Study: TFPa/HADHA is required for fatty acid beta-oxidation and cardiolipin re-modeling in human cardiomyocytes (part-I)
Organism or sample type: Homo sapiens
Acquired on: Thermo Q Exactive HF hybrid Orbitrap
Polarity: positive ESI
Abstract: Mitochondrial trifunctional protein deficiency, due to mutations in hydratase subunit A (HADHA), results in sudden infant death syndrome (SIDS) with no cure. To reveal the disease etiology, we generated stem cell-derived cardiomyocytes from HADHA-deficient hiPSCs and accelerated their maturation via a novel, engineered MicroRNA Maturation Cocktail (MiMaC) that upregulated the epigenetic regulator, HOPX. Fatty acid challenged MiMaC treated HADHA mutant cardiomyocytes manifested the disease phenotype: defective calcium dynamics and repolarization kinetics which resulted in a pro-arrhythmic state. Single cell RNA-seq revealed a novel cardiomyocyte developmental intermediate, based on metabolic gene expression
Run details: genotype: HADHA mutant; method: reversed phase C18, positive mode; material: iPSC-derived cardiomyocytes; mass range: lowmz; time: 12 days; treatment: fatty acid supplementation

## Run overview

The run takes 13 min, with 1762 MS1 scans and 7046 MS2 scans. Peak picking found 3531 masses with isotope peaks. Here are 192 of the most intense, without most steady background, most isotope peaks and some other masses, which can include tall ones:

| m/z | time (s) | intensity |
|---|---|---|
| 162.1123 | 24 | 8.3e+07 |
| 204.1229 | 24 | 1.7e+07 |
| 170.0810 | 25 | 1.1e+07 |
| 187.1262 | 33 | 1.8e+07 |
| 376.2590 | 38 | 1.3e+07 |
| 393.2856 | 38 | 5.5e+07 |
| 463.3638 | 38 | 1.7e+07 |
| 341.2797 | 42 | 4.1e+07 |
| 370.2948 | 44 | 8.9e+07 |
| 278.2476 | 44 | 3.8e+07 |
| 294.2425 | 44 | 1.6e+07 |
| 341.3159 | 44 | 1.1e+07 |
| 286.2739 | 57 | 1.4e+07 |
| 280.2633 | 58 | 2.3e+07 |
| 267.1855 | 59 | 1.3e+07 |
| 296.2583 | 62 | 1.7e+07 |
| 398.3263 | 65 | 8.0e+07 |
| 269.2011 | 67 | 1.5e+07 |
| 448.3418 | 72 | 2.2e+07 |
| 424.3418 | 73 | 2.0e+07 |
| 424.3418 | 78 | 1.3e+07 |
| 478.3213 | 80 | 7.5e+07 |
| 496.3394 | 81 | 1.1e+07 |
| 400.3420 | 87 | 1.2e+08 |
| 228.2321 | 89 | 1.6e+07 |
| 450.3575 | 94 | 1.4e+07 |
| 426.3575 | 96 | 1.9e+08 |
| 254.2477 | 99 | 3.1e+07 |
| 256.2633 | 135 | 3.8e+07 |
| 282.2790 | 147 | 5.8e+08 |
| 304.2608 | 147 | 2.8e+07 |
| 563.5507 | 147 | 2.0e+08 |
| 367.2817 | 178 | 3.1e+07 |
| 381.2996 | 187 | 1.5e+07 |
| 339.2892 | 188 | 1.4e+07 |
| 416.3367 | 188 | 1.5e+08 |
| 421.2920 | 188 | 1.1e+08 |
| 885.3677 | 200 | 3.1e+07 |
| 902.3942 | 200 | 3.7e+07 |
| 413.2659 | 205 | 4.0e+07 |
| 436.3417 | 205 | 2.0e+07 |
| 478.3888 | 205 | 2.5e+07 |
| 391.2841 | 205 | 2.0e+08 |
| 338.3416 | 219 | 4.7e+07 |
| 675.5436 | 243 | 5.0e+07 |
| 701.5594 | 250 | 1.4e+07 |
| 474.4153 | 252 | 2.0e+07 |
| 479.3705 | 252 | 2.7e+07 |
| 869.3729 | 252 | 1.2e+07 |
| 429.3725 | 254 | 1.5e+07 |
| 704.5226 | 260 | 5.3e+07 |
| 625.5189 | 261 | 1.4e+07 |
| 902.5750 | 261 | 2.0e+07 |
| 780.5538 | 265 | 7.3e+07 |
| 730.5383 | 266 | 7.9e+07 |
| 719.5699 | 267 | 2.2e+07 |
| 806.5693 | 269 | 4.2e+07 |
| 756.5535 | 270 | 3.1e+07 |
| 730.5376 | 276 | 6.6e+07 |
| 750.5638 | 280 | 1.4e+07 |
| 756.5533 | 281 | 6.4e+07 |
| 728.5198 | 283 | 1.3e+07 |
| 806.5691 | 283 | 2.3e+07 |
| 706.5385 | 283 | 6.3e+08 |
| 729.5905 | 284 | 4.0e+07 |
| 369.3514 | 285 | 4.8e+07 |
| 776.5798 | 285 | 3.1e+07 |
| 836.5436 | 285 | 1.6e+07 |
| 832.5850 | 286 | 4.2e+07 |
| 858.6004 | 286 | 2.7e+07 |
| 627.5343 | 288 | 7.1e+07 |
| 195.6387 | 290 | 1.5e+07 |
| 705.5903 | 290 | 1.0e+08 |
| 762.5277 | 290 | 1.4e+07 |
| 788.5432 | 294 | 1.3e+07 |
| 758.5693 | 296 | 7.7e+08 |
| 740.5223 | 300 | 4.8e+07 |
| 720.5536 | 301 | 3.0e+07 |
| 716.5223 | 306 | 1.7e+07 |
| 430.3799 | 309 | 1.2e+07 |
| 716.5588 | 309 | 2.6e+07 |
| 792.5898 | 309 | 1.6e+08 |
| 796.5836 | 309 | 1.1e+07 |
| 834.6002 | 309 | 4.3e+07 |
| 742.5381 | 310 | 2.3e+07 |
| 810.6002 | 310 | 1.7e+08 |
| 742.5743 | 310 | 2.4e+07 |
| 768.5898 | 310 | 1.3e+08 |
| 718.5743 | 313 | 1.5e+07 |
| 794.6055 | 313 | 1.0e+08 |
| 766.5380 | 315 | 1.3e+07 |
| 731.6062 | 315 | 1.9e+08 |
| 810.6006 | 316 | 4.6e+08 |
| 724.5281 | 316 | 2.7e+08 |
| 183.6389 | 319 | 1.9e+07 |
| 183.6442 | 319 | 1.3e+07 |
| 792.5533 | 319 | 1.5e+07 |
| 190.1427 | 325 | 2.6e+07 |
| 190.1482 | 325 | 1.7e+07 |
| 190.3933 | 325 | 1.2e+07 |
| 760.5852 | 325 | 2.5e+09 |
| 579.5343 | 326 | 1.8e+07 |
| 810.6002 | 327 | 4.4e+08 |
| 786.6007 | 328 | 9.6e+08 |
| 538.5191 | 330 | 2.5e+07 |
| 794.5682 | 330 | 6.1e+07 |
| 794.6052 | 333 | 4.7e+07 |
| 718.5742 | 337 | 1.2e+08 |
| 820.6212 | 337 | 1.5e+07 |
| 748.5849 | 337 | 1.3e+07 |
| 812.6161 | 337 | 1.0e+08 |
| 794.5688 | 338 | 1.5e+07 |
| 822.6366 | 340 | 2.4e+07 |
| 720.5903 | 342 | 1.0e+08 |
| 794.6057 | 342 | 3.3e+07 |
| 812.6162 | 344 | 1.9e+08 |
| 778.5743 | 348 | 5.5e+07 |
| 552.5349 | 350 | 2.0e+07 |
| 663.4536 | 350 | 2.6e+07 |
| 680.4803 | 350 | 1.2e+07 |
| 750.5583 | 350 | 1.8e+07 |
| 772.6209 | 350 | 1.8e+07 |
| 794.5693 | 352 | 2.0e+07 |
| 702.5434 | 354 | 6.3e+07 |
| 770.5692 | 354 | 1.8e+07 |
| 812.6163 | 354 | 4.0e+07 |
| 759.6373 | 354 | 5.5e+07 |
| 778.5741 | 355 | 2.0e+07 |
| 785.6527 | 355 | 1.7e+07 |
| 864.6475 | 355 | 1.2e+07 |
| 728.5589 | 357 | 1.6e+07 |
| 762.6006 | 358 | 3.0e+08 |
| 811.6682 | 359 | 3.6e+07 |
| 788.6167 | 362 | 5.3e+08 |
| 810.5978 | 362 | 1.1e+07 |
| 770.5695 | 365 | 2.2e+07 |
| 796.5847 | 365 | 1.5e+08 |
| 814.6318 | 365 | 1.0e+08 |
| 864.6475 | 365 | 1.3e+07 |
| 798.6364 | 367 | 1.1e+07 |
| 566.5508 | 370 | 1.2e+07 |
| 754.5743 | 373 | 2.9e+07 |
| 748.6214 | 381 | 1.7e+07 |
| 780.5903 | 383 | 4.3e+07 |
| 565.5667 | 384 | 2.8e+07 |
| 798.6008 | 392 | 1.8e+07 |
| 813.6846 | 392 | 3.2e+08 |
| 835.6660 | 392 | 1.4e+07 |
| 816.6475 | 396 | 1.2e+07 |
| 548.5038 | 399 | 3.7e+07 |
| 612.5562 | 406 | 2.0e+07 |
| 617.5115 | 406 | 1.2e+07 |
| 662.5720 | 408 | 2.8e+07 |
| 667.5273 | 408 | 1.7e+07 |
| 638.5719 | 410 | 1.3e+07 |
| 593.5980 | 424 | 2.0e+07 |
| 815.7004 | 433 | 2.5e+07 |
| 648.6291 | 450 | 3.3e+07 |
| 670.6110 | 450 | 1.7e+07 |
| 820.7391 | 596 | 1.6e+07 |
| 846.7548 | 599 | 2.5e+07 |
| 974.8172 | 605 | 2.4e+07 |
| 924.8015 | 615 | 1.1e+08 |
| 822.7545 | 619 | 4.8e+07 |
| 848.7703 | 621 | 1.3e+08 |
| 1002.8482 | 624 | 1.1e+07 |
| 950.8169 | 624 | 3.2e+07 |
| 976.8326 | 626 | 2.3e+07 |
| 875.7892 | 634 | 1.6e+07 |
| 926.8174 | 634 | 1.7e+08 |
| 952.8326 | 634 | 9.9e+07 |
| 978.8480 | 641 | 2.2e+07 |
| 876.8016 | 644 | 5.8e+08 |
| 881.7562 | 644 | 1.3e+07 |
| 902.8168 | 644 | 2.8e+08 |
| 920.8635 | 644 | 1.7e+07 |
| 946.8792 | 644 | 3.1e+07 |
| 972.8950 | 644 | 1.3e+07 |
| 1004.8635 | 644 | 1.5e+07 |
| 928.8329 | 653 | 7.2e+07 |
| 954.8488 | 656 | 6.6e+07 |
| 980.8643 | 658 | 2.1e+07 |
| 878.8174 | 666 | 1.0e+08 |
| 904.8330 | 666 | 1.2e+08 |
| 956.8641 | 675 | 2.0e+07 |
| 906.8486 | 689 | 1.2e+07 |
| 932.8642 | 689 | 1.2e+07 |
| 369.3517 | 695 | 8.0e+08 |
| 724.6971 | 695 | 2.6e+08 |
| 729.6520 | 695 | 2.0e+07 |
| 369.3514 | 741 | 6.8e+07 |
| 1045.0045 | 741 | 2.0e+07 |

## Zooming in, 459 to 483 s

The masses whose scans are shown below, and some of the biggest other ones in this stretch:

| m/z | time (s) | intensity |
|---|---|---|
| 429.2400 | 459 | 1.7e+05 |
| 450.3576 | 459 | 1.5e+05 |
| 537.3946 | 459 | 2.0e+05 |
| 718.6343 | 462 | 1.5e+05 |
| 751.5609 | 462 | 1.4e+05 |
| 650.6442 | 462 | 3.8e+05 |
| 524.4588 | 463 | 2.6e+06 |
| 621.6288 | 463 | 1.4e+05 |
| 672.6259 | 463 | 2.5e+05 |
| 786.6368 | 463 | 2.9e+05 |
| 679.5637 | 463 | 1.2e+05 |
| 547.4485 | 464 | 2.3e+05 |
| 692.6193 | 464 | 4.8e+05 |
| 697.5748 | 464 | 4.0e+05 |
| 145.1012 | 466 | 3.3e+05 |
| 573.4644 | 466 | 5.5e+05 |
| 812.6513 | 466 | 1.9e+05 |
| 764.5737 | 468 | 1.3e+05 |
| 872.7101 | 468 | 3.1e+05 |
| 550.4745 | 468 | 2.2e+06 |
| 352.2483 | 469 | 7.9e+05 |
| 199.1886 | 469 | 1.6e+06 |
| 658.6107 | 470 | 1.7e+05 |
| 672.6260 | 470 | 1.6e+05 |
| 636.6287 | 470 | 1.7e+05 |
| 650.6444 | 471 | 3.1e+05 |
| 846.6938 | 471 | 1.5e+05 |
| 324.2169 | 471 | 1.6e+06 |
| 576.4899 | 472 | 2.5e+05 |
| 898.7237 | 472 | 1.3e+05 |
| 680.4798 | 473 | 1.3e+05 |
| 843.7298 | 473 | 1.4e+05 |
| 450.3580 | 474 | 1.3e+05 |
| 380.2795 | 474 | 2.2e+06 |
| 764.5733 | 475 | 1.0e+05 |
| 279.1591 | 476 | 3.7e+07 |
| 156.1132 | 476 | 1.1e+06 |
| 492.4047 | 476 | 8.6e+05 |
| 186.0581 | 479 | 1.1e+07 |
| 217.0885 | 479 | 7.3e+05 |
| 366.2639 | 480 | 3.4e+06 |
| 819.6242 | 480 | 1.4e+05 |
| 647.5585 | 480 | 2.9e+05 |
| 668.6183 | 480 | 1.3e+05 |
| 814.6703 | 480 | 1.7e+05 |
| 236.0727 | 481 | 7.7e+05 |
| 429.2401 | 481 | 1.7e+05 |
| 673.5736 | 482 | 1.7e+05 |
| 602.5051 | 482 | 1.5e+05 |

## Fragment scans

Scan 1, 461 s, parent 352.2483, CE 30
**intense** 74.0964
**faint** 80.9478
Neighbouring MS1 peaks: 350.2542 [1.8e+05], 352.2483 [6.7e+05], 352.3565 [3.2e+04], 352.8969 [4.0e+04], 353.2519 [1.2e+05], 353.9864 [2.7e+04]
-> Ion formula probably C20H34NO4+.
Peak formulas, by exact mass:
74.0964 C4H12N+

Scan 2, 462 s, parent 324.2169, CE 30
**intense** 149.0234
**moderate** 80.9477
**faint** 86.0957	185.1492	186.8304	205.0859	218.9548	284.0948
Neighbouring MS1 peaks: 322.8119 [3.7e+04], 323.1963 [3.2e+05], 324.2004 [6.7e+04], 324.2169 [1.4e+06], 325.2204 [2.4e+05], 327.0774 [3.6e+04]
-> C18H30NO4+; most likely C18H26O4 as [M+NH4]+. No structure assigned. Class: Benzene and substituted derivatives.
Structure candidates for C18H26O4 [M+NH4]+, most likely first:
1-O-butyl 2-O-hexyl benzene-1,2-dicarboxylate, CCCCCCOC(=O)c1ccccc1C(=O)OCCCC: 0.12
none of these: 0.88
Peak formulas, by exact mass:
149.0234 C8H5O3+

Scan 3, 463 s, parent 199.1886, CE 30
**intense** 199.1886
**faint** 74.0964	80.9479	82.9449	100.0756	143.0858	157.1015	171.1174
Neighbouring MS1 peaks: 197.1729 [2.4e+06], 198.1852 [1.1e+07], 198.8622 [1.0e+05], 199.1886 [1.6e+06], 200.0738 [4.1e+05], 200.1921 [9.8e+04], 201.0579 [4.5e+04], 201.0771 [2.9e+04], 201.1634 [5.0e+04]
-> By mass alone: 74.0964 C4H12N+.

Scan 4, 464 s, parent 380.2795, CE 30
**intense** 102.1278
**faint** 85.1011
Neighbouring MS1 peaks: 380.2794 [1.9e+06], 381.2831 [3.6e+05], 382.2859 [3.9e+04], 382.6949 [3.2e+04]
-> Ion formula probably C22H38NO4+.
Peak formulas, by exact mass:
85.1011 C6H13+
102.1278 C6H16N+

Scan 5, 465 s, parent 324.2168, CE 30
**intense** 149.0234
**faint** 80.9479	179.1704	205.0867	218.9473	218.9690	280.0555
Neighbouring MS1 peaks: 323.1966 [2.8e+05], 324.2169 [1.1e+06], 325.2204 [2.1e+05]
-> C18H30NO4+; most likely C18H26O4 as [M+NH4]+. No structure assigned. Class: Benzene and substituted derivatives.
Structure candidates for C18H26O4 [M+NH4]+, most likely first:
1-O-butyl 2-O-hexyl benzene-1,2-dicarboxylate, CCCCCCOC(=O)c1ccccc1C(=O)OCCCC: 0.12
none of these: 0.88
Peak formulas, by exact mass:
149.0234 C8H5O3+

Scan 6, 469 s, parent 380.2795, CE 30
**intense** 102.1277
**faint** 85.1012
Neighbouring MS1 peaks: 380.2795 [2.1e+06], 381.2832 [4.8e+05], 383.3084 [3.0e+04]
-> Ion formula probably C22H38NO4+.
Peak formulas, by exact mass:
85.1012 C6H13+
102.1277 C6H16N+

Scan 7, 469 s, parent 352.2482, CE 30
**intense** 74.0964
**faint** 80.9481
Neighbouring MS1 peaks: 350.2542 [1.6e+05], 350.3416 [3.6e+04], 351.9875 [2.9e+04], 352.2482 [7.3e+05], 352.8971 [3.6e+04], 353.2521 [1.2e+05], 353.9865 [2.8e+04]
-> Ion formula probably C20H34NO4+.
Peak formulas, by exact mass:
74.0964 C4H12N+

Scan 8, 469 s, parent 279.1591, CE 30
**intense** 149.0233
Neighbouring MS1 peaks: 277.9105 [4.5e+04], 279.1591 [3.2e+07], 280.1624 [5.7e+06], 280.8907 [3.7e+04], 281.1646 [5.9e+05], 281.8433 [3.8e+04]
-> Tentatively Dibutyl phthalate, CCCCOC(=O)c1ccccc1C(=O)OCCCC or a related isomer (C16H22O4, [M+H]+). Class: Benzene and substituted derivatives.
Structure candidates for C16H22O4 [M+H]+, most likely first:
Dibutyl phthalate, CCCCOC(=O)c1ccccc1C(=O)OCCCC: 0.44
Diisobutyl phthalate, CC(C)COC(=O)c1ccccc1C(=O)OCC(C)C: 0.06
Octyl hydrogen phthalate, CCCCCCCCOC(=O)c1ccccc1C(=O)O: 0.05
none of these: 0.45
Peak formulas, by exact mass:
149.0233 C8H5O3+

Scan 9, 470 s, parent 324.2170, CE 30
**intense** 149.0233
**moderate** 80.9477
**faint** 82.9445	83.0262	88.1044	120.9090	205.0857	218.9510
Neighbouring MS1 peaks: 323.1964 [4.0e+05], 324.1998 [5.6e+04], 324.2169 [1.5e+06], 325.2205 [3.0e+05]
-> The ion is C18H30NO4+. Class: Benzene and substituted derivatives. A better scan would help confirm this.
Peak formulas, by exact mass:
149.0233 C8H5O3+

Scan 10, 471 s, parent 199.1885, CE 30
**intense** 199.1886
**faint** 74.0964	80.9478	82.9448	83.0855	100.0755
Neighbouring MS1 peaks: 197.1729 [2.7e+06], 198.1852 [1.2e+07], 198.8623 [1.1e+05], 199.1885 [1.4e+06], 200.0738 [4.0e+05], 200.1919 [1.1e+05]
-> By mass alone: 74.0964 C4H12N+.

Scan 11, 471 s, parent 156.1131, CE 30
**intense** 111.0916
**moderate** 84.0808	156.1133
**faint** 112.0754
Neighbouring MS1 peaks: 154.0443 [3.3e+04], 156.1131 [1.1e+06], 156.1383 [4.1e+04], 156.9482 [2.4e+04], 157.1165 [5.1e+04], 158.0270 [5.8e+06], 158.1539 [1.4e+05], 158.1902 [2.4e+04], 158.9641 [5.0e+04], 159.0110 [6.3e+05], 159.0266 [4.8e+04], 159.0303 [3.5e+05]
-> C7H14N3O+; most likely C7H13N3O as [M+H]+. No structure assigned. Class: Carboxylic acids and derivatives.
Peak formulas, by exact mass:
84.0808 C5H10N+
111.0916 C6H11N2+
112.0754 C6H10NO+
156.1133 precursor

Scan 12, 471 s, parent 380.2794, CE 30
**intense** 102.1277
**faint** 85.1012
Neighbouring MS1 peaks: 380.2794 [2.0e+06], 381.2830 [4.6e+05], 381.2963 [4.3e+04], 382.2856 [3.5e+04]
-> Ion formula probably C22H38NO4+.
Peak formulas, by exact mass:
85.1012 C6H13+
102.1277 C6H16N+

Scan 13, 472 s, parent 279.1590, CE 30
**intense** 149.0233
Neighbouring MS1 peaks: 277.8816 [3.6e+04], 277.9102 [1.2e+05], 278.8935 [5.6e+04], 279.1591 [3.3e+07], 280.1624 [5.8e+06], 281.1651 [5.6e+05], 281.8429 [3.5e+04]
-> Tentatively Dibutyl phthalate, CCCCOC(=O)c1ccccc1C(=O)OCCCC or a related isomer (C16H22O4, [M+H]+). Class: Benzene and substituted derivatives.
Structure candidates for C16H22O4 [M+H]+, most likely first:
Dibutyl phthalate, CCCCOC(=O)c1ccccc1C(=O)OCCCC: 0.44
Diisobutyl phthalate, CC(C)COC(=O)c1ccccc1C(=O)OCC(C)C: 0.06
Octyl hydrogen phthalate, CCCCCCCCOC(=O)c1ccccc1C(=O)O: 0.05
none of these: 0.45
Peak formulas, by exact mass:
149.0233 C8H5O3+

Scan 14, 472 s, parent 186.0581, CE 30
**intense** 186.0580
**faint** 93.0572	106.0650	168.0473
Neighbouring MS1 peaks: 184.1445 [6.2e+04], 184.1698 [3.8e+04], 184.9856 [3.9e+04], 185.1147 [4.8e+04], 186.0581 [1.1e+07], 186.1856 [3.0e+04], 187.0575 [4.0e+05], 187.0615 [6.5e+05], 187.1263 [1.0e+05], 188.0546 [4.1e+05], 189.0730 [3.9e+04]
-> Ion formula probably C8H12NO2S+. The call may need more than this one scan.
Peak formulas, by exact mass:
93.0572 C6H7N+•
106.0650 C7H8N+
168.0473 C8H10NOS+
186.0580 precursor

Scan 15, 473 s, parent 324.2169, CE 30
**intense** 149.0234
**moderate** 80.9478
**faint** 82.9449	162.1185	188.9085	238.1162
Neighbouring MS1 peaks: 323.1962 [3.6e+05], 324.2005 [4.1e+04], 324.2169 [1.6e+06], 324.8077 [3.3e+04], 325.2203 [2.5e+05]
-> Ion formula probably C18H30NO4+. Class: Benzene and substituted derivatives.
Peak formulas, by exact mass:
149.0234 C8H5O3+

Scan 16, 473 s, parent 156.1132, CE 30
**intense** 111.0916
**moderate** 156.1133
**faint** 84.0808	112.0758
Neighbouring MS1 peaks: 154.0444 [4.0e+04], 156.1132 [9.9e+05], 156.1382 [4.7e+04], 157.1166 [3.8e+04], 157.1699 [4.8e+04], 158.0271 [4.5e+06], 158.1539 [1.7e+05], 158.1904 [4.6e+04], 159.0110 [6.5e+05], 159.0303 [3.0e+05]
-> C7H14N3O+; most likely C7H13N3O as [M+H]+. No structure assigned.
Peak formulas, by exact mass:
84.0808 C5H10N+
111.0916 C6H11N2+
112.0758 C6H10NO+
156.1133 precursor

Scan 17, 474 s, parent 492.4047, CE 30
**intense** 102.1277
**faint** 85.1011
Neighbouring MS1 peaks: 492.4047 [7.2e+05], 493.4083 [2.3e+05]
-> Ion formula probably C30H54NO4+.
Peak formulas, by exact mass:
85.1011 C6H13+
102.1277 C6H16N+

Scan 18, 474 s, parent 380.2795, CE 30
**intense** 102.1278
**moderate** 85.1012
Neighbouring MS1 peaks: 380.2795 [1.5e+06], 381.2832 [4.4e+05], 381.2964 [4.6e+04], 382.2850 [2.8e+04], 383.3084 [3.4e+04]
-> Ion formula probably C22H38NO4+.
Peak formulas, by exact mass:
85.1012 C6H13+
102.1278 C6H16N+

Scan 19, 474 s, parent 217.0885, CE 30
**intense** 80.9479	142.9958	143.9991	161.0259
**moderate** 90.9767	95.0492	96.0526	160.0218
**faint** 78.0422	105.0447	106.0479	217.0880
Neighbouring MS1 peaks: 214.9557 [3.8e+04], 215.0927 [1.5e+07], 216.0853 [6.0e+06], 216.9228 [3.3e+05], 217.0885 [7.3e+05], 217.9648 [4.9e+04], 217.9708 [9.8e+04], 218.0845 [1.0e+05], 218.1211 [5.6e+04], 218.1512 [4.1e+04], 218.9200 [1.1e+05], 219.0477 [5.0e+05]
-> Mass differences fit C4H8 to 161.0259. By mass alone: 95.0492 C6H7O+.

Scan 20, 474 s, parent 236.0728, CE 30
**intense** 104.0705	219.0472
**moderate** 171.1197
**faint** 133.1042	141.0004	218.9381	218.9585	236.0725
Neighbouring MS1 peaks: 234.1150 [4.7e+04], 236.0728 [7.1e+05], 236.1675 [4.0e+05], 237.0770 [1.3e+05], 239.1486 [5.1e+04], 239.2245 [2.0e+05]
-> Mass differences fit NH3 to 219.0472. By mass alone: 104.0705 C4H10NO2+.

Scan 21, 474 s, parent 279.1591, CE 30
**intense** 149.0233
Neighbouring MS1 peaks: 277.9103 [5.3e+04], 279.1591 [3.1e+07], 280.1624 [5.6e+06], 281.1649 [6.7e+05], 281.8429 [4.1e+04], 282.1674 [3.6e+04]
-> C16H23O4+; most likely C16H22O4 as [M+H]+. No structure assigned. Class: Benzene and substituted derivatives.
Structure candidates for C16H22O4 [M+H]+, most likely first:
Dibutyl phthalate, CCCCOC(=O)c1ccccc1C(=O)OCCCC: 0.44
Diisobutyl phthalate, CC(C)COC(=O)c1ccccc1C(=O)OCC(C)C: 0.05
Octyl hydrogen phthalate, CCCCCCCCOC(=O)c1ccccc1C(=O)O: 0.05
none of these: 0.46
Peak formulas, by exact mass:
149.0233 C8H5O3+

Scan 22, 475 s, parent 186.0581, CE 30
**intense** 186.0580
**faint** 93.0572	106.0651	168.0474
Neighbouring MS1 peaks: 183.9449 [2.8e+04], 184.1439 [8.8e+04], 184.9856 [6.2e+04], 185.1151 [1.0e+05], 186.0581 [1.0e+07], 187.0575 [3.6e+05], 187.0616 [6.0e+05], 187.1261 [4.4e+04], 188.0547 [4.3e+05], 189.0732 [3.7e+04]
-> Ion formula probably C8H12NO2S+. The call may need more than this one scan.
Peak formulas, by exact mass:
93.0572 C6H7N+•
106.0651 C7H8N+
168.0474 C8H10NOS+
186.0580 precursor

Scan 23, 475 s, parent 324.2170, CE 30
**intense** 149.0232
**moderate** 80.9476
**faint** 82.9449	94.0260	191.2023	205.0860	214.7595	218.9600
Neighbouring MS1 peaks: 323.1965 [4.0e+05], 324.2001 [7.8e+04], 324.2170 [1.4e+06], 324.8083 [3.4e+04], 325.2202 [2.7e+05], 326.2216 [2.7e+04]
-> C18H30NO4+; most likely C18H26O4 as [M+NH4]+. No structure assigned. Class: Benzene and substituted derivatives.
Structure candidates for C18H26O4 [M+NH4]+, most likely first:
1-O-butyl 2-O-hexyl benzene-1,2-dicarboxylate, CCCCCCOC(=O)c1ccccc1C(=O)OCCCC: 0.12
none of these: 0.88
Peak formulas, by exact mass:
149.0232 C8H5O3+

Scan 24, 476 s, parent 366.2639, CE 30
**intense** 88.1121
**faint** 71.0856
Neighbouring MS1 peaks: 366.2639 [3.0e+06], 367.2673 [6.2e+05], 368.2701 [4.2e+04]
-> Ion formula probably C21H36NO4+.
Peak formulas, by exact mass:
71.0856 C5H11+
88.1121 C5H14N+

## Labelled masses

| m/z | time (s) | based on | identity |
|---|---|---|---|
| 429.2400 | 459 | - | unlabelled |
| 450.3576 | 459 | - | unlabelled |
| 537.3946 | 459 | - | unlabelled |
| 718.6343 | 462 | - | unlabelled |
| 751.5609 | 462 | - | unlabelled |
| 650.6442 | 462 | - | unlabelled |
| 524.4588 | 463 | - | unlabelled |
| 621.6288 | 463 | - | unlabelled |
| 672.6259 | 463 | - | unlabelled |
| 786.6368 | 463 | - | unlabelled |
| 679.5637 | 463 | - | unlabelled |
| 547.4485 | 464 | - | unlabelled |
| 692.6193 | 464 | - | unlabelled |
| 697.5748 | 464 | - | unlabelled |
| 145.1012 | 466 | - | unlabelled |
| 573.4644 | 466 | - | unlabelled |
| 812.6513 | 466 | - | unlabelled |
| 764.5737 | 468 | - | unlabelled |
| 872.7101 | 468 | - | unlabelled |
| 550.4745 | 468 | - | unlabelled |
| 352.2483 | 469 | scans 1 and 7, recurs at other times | tentatively C20H34NO4+ (perhaps background, or a peak's tail) |
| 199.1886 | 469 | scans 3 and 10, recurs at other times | unlabelled (perhaps background, or a peak's tail) |
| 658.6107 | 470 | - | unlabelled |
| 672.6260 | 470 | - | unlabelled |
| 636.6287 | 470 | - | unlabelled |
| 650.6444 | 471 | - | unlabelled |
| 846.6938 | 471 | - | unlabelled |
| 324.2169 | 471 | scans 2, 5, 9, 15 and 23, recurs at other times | probably C18H26O4 [M+NH4]+ (perhaps background, or a peak's tail) |
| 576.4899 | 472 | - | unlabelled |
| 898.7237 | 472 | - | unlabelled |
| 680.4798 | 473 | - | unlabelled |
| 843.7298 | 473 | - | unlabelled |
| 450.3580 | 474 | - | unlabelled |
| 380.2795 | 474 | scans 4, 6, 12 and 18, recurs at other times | tentatively C22H38NO4+ (perhaps background, or a peak's tail) |
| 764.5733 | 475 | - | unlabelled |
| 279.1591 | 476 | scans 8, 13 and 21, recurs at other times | tentatively Dibutyl phthalate or an isomer, C16H22O4 [M+H]+, usually a lab contaminant (perhaps background, or a peak's tail) |
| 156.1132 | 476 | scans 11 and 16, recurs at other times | probably C7H13N3O [M+H]+ (perhaps background, or a peak's tail) |
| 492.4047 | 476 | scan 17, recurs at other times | tentatively C30H54NO4+ (perhaps background, or a peak's tail) |
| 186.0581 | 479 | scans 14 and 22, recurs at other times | tentatively C8H12NO2S+ (perhaps background, or a peak's tail) |
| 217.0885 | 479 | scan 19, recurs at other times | unlabelled (perhaps background, or a peak's tail) |
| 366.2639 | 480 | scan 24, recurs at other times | tentatively C21H36NO4+ (perhaps background, or a peak's tail) |
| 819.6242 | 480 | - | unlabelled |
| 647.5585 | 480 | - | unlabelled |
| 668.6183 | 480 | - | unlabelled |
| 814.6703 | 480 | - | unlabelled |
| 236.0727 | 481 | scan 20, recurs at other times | unlabelled (perhaps background, or a peak's tail) |
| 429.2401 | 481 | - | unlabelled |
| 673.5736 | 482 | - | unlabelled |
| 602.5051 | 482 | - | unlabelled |